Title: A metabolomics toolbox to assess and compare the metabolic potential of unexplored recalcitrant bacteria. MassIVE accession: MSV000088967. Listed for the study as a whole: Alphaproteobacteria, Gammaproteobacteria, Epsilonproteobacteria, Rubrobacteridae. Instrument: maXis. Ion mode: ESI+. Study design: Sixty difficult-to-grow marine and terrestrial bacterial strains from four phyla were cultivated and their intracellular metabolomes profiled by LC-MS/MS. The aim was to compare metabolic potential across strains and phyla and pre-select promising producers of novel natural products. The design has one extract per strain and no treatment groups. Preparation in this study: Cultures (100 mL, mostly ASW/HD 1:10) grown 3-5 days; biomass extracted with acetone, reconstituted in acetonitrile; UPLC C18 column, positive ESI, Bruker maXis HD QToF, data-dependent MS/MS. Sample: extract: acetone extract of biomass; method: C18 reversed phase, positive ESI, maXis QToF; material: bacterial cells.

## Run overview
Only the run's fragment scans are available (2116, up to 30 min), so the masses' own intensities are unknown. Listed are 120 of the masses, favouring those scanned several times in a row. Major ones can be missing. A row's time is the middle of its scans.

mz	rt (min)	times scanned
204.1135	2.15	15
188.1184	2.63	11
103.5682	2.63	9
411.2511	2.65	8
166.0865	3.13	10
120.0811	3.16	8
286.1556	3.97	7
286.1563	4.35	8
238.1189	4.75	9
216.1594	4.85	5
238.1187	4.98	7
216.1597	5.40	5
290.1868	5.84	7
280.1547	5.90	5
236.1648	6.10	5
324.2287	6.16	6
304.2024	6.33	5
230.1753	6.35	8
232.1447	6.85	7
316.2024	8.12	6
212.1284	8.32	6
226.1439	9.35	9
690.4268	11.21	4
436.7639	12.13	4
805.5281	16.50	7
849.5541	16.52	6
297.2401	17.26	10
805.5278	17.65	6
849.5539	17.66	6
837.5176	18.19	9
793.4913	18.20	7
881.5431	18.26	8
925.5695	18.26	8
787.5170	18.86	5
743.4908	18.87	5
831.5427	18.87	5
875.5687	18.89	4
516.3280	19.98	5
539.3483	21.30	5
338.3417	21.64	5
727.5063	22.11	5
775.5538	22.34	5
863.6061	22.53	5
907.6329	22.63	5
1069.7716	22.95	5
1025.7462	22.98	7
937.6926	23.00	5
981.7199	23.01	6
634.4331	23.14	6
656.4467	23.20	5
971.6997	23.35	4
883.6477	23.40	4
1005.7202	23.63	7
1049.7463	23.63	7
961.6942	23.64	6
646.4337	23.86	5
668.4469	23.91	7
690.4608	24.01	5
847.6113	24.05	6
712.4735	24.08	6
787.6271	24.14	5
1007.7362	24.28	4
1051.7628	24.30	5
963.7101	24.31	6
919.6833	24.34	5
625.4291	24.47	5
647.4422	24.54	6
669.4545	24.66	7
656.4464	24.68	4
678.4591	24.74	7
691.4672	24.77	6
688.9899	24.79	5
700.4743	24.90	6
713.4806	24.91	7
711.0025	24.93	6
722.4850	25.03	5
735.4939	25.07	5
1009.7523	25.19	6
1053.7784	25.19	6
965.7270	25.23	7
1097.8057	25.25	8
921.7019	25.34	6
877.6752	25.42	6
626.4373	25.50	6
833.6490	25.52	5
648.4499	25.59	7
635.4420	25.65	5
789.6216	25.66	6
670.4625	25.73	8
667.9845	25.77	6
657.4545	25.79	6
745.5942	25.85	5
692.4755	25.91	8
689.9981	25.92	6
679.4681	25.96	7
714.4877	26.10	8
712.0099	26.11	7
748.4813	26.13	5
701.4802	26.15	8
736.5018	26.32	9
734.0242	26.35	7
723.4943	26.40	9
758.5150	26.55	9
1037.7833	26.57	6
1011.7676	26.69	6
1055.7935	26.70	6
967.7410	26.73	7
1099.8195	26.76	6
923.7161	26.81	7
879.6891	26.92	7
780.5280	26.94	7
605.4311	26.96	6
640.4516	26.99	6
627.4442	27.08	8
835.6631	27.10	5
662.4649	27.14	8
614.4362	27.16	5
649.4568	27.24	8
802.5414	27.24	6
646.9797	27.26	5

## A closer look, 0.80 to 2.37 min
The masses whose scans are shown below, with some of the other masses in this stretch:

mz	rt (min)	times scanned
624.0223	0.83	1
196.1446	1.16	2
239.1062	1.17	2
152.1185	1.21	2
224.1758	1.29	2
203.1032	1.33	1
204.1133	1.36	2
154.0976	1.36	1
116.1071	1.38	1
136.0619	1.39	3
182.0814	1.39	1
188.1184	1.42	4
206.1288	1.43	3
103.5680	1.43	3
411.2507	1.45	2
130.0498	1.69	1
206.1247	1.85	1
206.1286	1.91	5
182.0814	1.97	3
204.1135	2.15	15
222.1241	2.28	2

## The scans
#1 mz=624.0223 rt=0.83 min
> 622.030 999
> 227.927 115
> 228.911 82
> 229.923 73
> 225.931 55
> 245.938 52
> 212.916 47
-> Reads as inorganic or metal-containing ion.

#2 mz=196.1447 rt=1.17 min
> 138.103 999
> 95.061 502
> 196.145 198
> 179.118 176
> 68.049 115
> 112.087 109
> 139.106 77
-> Likely formula C10H17N3O ([M+H]+, ion C10H18N3O+). Class: Organonitrogen compounds.
Peak formulas, by exact mass: 196.145: precursor | 179.118: C10H15N2O+ (loss of NH3) | 138.103: C7H12N3+ (loss of C3H6O) | 112.087: C5H10N3+ (loss of C5H8O) | 95.061: C5H7N2+ | 68.049: C4H6N+

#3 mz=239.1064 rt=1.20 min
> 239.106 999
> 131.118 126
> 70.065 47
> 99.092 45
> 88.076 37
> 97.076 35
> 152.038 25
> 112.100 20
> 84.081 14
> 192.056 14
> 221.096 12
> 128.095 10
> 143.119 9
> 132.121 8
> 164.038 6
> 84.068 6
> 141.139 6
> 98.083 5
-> [M+H]+, C8H18N2O4S, O=S(=O)([O-])CCN1CC[NH+](CCO)CC1, 4-(2-Hydroxyethyl)-1-piperazineethanesulfonic acid [level 2] Regioisomers cannot be ruled out by MS2. Belongs to Organoheterocyclic compounds > Diazinanes.
Peak formulas, by exact mass: 239.106: precursor | 221.096: C8H17N2O3S+ (loss of H2O) | 164.038: C5H10NO3S+ (loss of C3H9NO) | 152.038: C4H10NO3S+ (loss of C4H9NO) | 143.119: C7H15N2O+ (loss of CH4O3S) | 131.118: C6H15N2O+ | 99.092: C5H11N2+ | 97.076: C5H9N2+ | 88.076: C4H10NO+ | 84.081: C5H10N+ | 70.065: C4H8N+

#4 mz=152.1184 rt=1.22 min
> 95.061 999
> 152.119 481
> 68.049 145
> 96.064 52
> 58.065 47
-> Ion formula C8H14N3+; adduct and structure open.
Peak formulas, by exact mass: 152.119: precursor | 95.061: C5H7N2+ (loss of C3H7N) | 68.049: C4H6N+ (loss of C4H8N2) | 58.065: C3H8N+ (loss of C5H6N2)

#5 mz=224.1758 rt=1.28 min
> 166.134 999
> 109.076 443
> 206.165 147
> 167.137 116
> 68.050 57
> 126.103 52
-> Likely formula C12H21N3O ([M+H]+, ion C12H22N3O+).
Peak formulas, by exact mass: 206.165: C12H20N3+ (loss of H2O) | 166.134: C9H16N3+ (loss of C3H6O) | 126.103: C6H12N3+ (loss of C6H10O) | 109.076: C6H9N2+ | 68.050: C4H6N+

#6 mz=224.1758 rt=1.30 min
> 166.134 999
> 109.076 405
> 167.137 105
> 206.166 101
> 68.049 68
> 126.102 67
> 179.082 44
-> Likely formula C12H21N3O ([M+H]+, ion C12H22N3O+).
Peak formulas, by exact mass: 206.166: C12H20N3+ (loss of H2O) | 166.134: C9H16N3+ (loss of C3H6O) | 126.102: C6H12N3+ (loss of C6H10O) | 109.076: C6H9N2+ | 68.049: C4H6N+

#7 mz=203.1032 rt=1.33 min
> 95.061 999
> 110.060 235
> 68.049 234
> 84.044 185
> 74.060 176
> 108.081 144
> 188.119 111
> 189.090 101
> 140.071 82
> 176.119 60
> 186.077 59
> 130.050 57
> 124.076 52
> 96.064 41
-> Best ion formula, uncertain: C8H15N2O4+.
Ranked candidates for C8H14N2O4 [M+H]+: Coprine, NC(CCC(=O)NC1(O)CC1)C(=O)O 0.10 | none of these 0.90
Peak formulas, by exact mass: 186.077: C8H12NO4+ (loss of NH3) | 140.071: C7H10NO2+ (loss of CH5NO2) | 130.050: C5H8NO3+ (loss of C3H7NO) | 124.076: C7H10NO+ (loss of CH5NO3) | 110.060: C6H8NO+ (loss of C2H7NO3) | 108.081: C7H10N+ (loss of CH5NO4) | 95.061: C5H7N2+ | 84.044: C4H6NO+ | 74.060: C3H8NO+ | 68.049: C4H6N+

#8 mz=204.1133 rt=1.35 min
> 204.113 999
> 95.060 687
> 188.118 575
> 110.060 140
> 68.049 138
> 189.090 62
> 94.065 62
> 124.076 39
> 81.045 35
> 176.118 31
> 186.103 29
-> Ion formula C11H14N3O+; adduct and structure open.
Peak formulas, by exact mass: 204.113: precursor | 186.103: C11H12N3+ (loss of H2O) | 176.118: C10H14N3+ (loss of CO) | 124.076: C7H10NO+ (loss of C4H4N2) | 110.060: C6H8NO+ (loss of C5H6N2) | 95.060: C5H7N2+ | 94.065: C6H8N+ | 81.045: C4H5N2+ | 68.049: C4H6N+

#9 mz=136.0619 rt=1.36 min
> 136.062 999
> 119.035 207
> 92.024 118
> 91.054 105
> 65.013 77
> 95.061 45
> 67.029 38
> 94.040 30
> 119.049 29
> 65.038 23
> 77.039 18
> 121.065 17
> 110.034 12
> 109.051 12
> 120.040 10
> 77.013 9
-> Ion formula C5H6N5+; adduct and structure open. Class: Imidazopyrimidines.
Peak formulas, by exact mass: 136.062: precursor | 119.035: C5H3N4+ (loss of NH3) | 109.051: C4H5N4+ (loss of HCN) | 94.040: C4H4N3+ (loss of CH2N2) | 92.024: C4H2N3+ (loss of CH4N2) | 77.013: C4HN2+ (loss of CH5N3) | 67.029: C3H3N2+ (loss of C2H3N3) | 65.013: C3HN2+ (loss of C2H5N3)

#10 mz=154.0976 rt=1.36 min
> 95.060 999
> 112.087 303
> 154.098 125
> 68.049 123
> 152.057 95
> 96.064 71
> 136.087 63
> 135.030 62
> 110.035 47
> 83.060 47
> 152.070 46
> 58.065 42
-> N-Acetylhistamine, C7H11N3O, [M+H]+, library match (level 2). SMILES CC(O)=NCCc1cnc[nH]1. (Organic acids and derivatives > Carboxylic acids and derivatives).
Peak formulas, by exact mass: 154.098: precursor | 136.087: C7H10N3+ (loss of H2O) | 112.087: C5H10N3+ (loss of C2H2O) | 95.060: C5H7N2+ from *CCc1cnc[nH]1 | 83.060: C4H7N2+ from *Cc1cnc[nH]1 | 68.049: C4H6N+ (loss of C3H6N2O)

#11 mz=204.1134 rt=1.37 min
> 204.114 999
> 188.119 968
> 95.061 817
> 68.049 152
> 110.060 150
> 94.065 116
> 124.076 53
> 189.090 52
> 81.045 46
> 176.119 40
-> Ion formula C11H14N3O+; adduct and structure open.
Peak formulas, by exact mass: 204.114: precursor | 176.119: C10H14N3+ (loss of CO) | 124.076: C7H10NO+ (loss of C4H4N2) | 110.060: C6H8NO+ (loss of C5H6N2) | 95.061: C5H7N2+ | 94.065: C6H8N+ | 81.045: C4H5N2+ | 68.049: C4H6N+

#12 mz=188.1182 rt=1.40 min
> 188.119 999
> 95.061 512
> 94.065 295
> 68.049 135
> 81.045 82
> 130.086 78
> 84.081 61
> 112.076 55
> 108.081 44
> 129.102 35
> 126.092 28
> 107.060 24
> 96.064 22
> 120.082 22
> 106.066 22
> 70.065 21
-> Ion formula C11H14N3+; adduct and structure open.
Peak formulas, by exact mass: 188.119: precursor | 120.082: C8H10N+ (loss of C3H4N2) | 108.081: C7H10N+ (loss of C4H4N2) | 107.060: C6H7N2+ (loss of C5H7N) | 106.066: C7H8N+ (loss of C4H6N2) | 95.061: C5H7N2+ (loss of C6H7N) | 94.065: C6H8N+ (loss of C5H6N2) | 84.081: C5H10N+ | 81.045: C4H5N2+ | 70.065: C4H8N+ | 68.049: C4H6N+

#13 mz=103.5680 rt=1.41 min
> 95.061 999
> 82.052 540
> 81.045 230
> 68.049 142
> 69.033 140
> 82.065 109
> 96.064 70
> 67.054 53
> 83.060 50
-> No confident match or formula.

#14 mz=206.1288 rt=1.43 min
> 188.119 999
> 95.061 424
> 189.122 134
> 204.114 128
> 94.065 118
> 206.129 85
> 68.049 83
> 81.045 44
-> Ion formula C11H16N3O+; adduct and structure open.
Peak formulas, by exact mass: 206.129: precursor | 188.119: C11H14N3+ (loss of H2O) | 95.061: C5H7N2+ | 94.065: C6H8N+ | 81.045: C4H5N2+ | 68.049: C4H6N+

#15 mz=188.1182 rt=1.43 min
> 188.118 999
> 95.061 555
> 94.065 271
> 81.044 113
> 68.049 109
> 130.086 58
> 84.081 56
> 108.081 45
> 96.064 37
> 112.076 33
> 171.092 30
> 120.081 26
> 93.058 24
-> Ion formula C11H14N3+; adduct and structure open.
Peak formulas, by exact mass: 188.118: precursor | 171.092: C11H11N2+ (loss of NH3) | 120.081: C8H10N+ (loss of C3H4N2) | 108.081: C7H10N+ (loss of C4H4N2) | 95.061: C5H7N2+ (loss of C6H7N) | 94.065: C6H8N+ (loss of C5H6N2) | 84.081: C5H10N+ | 81.044: C4H5N2+ | 68.049: C4H6N+

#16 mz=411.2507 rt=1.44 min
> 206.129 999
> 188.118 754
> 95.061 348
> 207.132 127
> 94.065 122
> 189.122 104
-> Best ion formula, uncertain: C22H31N6O2+.
Peak formulas, by exact mass: 206.129: C11H16N3O+ | 188.118: C11H14N3+ | 95.061: C5H7N2+ | 94.065: C6H8N+

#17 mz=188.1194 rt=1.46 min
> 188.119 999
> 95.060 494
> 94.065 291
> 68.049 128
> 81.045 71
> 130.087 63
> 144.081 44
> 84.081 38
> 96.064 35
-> Ion formula C11H14N3+; adduct and structure open.
Peak formulas, by exact mass: 188.119: precursor | 144.081: C10H10N+ (loss of CH4N2) | 95.060: C5H7N2+ (loss of C6H7N) | 94.065: C6H8N+ (loss of C5H6N2) | 84.081: C5H10N+ | 81.045: C4H5N2+ | 68.049: C4H6N+

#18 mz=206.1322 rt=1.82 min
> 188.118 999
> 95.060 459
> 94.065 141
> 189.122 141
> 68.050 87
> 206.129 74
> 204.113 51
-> Unknown.

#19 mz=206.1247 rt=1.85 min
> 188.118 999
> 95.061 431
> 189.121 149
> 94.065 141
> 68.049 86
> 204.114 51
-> Fragments with one fitting formula: 95.061 C5H7N2+, 94.065 C6H8N+, 68.049 C4H6N+.

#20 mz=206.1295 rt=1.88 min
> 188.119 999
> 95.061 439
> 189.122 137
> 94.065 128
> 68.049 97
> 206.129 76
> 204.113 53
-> Likely formula C11H15N3O ([M+H]+, ion C11H16N3O+).
Peak formulas, by exact mass: 206.129: precursor | 188.119: C11H14N3+ (loss of H2O) | 95.061: C5H7N2+ | 94.065: C6H8N+ | 68.049: C4H6N+

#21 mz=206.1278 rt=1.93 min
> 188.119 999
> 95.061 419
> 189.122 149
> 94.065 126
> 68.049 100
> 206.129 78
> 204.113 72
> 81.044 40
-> Likely formula C11H15N3O ([M+H]+, ion C11H16N3O+).
Peak formulas, by exact mass: 206.129: precursor | 188.119: C11H14N3+ (loss of H2O) | 95.061: C5H7N2+ | 94.065: C6H8N+ | 81.044: C4H5N2+ | 68.049: C4H6N+

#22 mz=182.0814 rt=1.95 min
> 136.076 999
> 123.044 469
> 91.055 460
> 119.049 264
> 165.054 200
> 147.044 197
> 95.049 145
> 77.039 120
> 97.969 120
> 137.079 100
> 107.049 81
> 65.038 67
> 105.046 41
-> Putatively Tyrosine (C9H11NO3, [M+H]+): NC(Cc1ccc(O)cc1)C(=O)O.
Peak formulas, by exact mass: 165.054: C9H9O3+ (loss of NH3) | 147.044: C9H7O2+ (loss of H2O + NH3) | 136.076: C8H10NO+ (loss of CH2O2) | 123.044: C7H7O2+ (loss of C2H5NO) | 119.049: C8H7O+ (loss of CH5NO2) | 107.049: C7H7O+ (loss of C2H5NO2) | 95.049: C6H7O+ (loss of C3H5NO2) | 91.055: C7H7+ (loss of C2H5NO3) | 77.039: C6H5+ | 65.038: C5H5+

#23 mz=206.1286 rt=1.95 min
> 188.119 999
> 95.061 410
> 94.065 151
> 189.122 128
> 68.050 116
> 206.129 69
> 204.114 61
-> Likely formula C11H15N3O ([M+H]+, ion C11H16N3O+).
Peak formulas, by exact mass: 206.129: precursor | 188.119: C11H14N3+ (loss of H2O) | 95.061: C5H7N2+ | 94.065: C6H8N+ | 68.050: C4H6N+

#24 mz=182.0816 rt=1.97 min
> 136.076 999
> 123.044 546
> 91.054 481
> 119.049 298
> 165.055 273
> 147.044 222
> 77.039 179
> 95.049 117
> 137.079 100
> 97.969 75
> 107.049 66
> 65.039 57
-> Tyrosine, C9H11NO3, [M+H]+, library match (level 2). SMILES NC(Cc1ccc(O)cc1)C(=O)O.
Peak formulas, by exact mass: 165.055: C9H9O3+ (loss of NH3) | 147.044: C9H7O2+ (loss of H2O + NH3) | 136.076: C8H10NO+ (loss of CH2O2) | 123.044: C7H7O2+ (loss of C2H5NO) | 119.049: C8H7O+ (loss of CH5NO2) | 107.049: C7H7O+ (loss of C2H5NO2) | 95.049: C6H7O+ (loss of C3H5NO2) | 91.054: C7H7+ (loss of C2H5NO3) | 77.039: C6H5+ | 65.039: C5H5+

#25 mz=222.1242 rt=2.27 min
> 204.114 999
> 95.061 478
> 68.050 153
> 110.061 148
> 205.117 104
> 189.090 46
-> Likely formula C11H15N3O2 ([M+H]+, ion C11H16N3O2+).
Peak formulas, by exact mass: 204.114: C11H14N3O+ (loss of H2O) | 110.061: C6H8NO+ | 95.061: C5H7N2+ | 68.050: C4H6N+

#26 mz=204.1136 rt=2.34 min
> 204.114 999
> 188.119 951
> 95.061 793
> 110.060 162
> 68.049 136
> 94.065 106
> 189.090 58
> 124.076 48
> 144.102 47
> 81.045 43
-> Ion formula C11H14N3O+; adduct and structure open.
Peak formulas, by exact mass: 204.114: precursor | 124.076: C7H10NO+ (loss of C4H4N2) | 110.060: C6H8NO+ (loss of C5H6N2) | 95.061: C5H7N2+ | 94.065: C6H8N+ | 81.045: C4H5N2+ | 68.049: C4H6N+

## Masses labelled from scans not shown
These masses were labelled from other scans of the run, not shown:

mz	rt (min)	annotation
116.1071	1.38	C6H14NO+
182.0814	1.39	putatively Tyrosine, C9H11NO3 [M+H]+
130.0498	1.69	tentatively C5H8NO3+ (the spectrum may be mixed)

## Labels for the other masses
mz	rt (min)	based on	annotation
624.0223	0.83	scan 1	probably an inorganic or metal-containing ion
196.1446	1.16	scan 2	probably C10H17N3O [M+H]+
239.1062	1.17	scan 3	putatively 4-(2-Hydroxyethyl)-1-piperazineethanesulfonic acid, C8H18N2O4S [M+H]+, usually a lab contaminant
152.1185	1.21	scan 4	C8H14N3+
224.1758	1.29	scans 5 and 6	probably C12H21N3O [M+H]+
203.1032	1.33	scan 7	tentatively C8H15N2O4+
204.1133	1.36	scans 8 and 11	C11H14N3O+
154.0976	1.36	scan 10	putatively N-Acetylhistamine, C7H11N3O [M+H]+
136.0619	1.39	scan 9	C5H6N5+
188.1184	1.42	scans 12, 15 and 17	C11H14N3+
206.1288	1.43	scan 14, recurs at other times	C11H16N3O+ (perhaps background, or a peak's tail)
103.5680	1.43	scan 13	no label
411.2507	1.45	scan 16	tentatively C22H31N6O2+
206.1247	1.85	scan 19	no label
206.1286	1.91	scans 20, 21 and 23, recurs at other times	probably C11H15N3O [M+H]+ (perhaps background, or a peak's tail)
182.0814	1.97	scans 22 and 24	putatively Tyrosine, C9H11NO3 [M+H]+
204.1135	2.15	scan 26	C11H14N3O+
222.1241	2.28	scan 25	probably C11H15N3O2 [M+H]+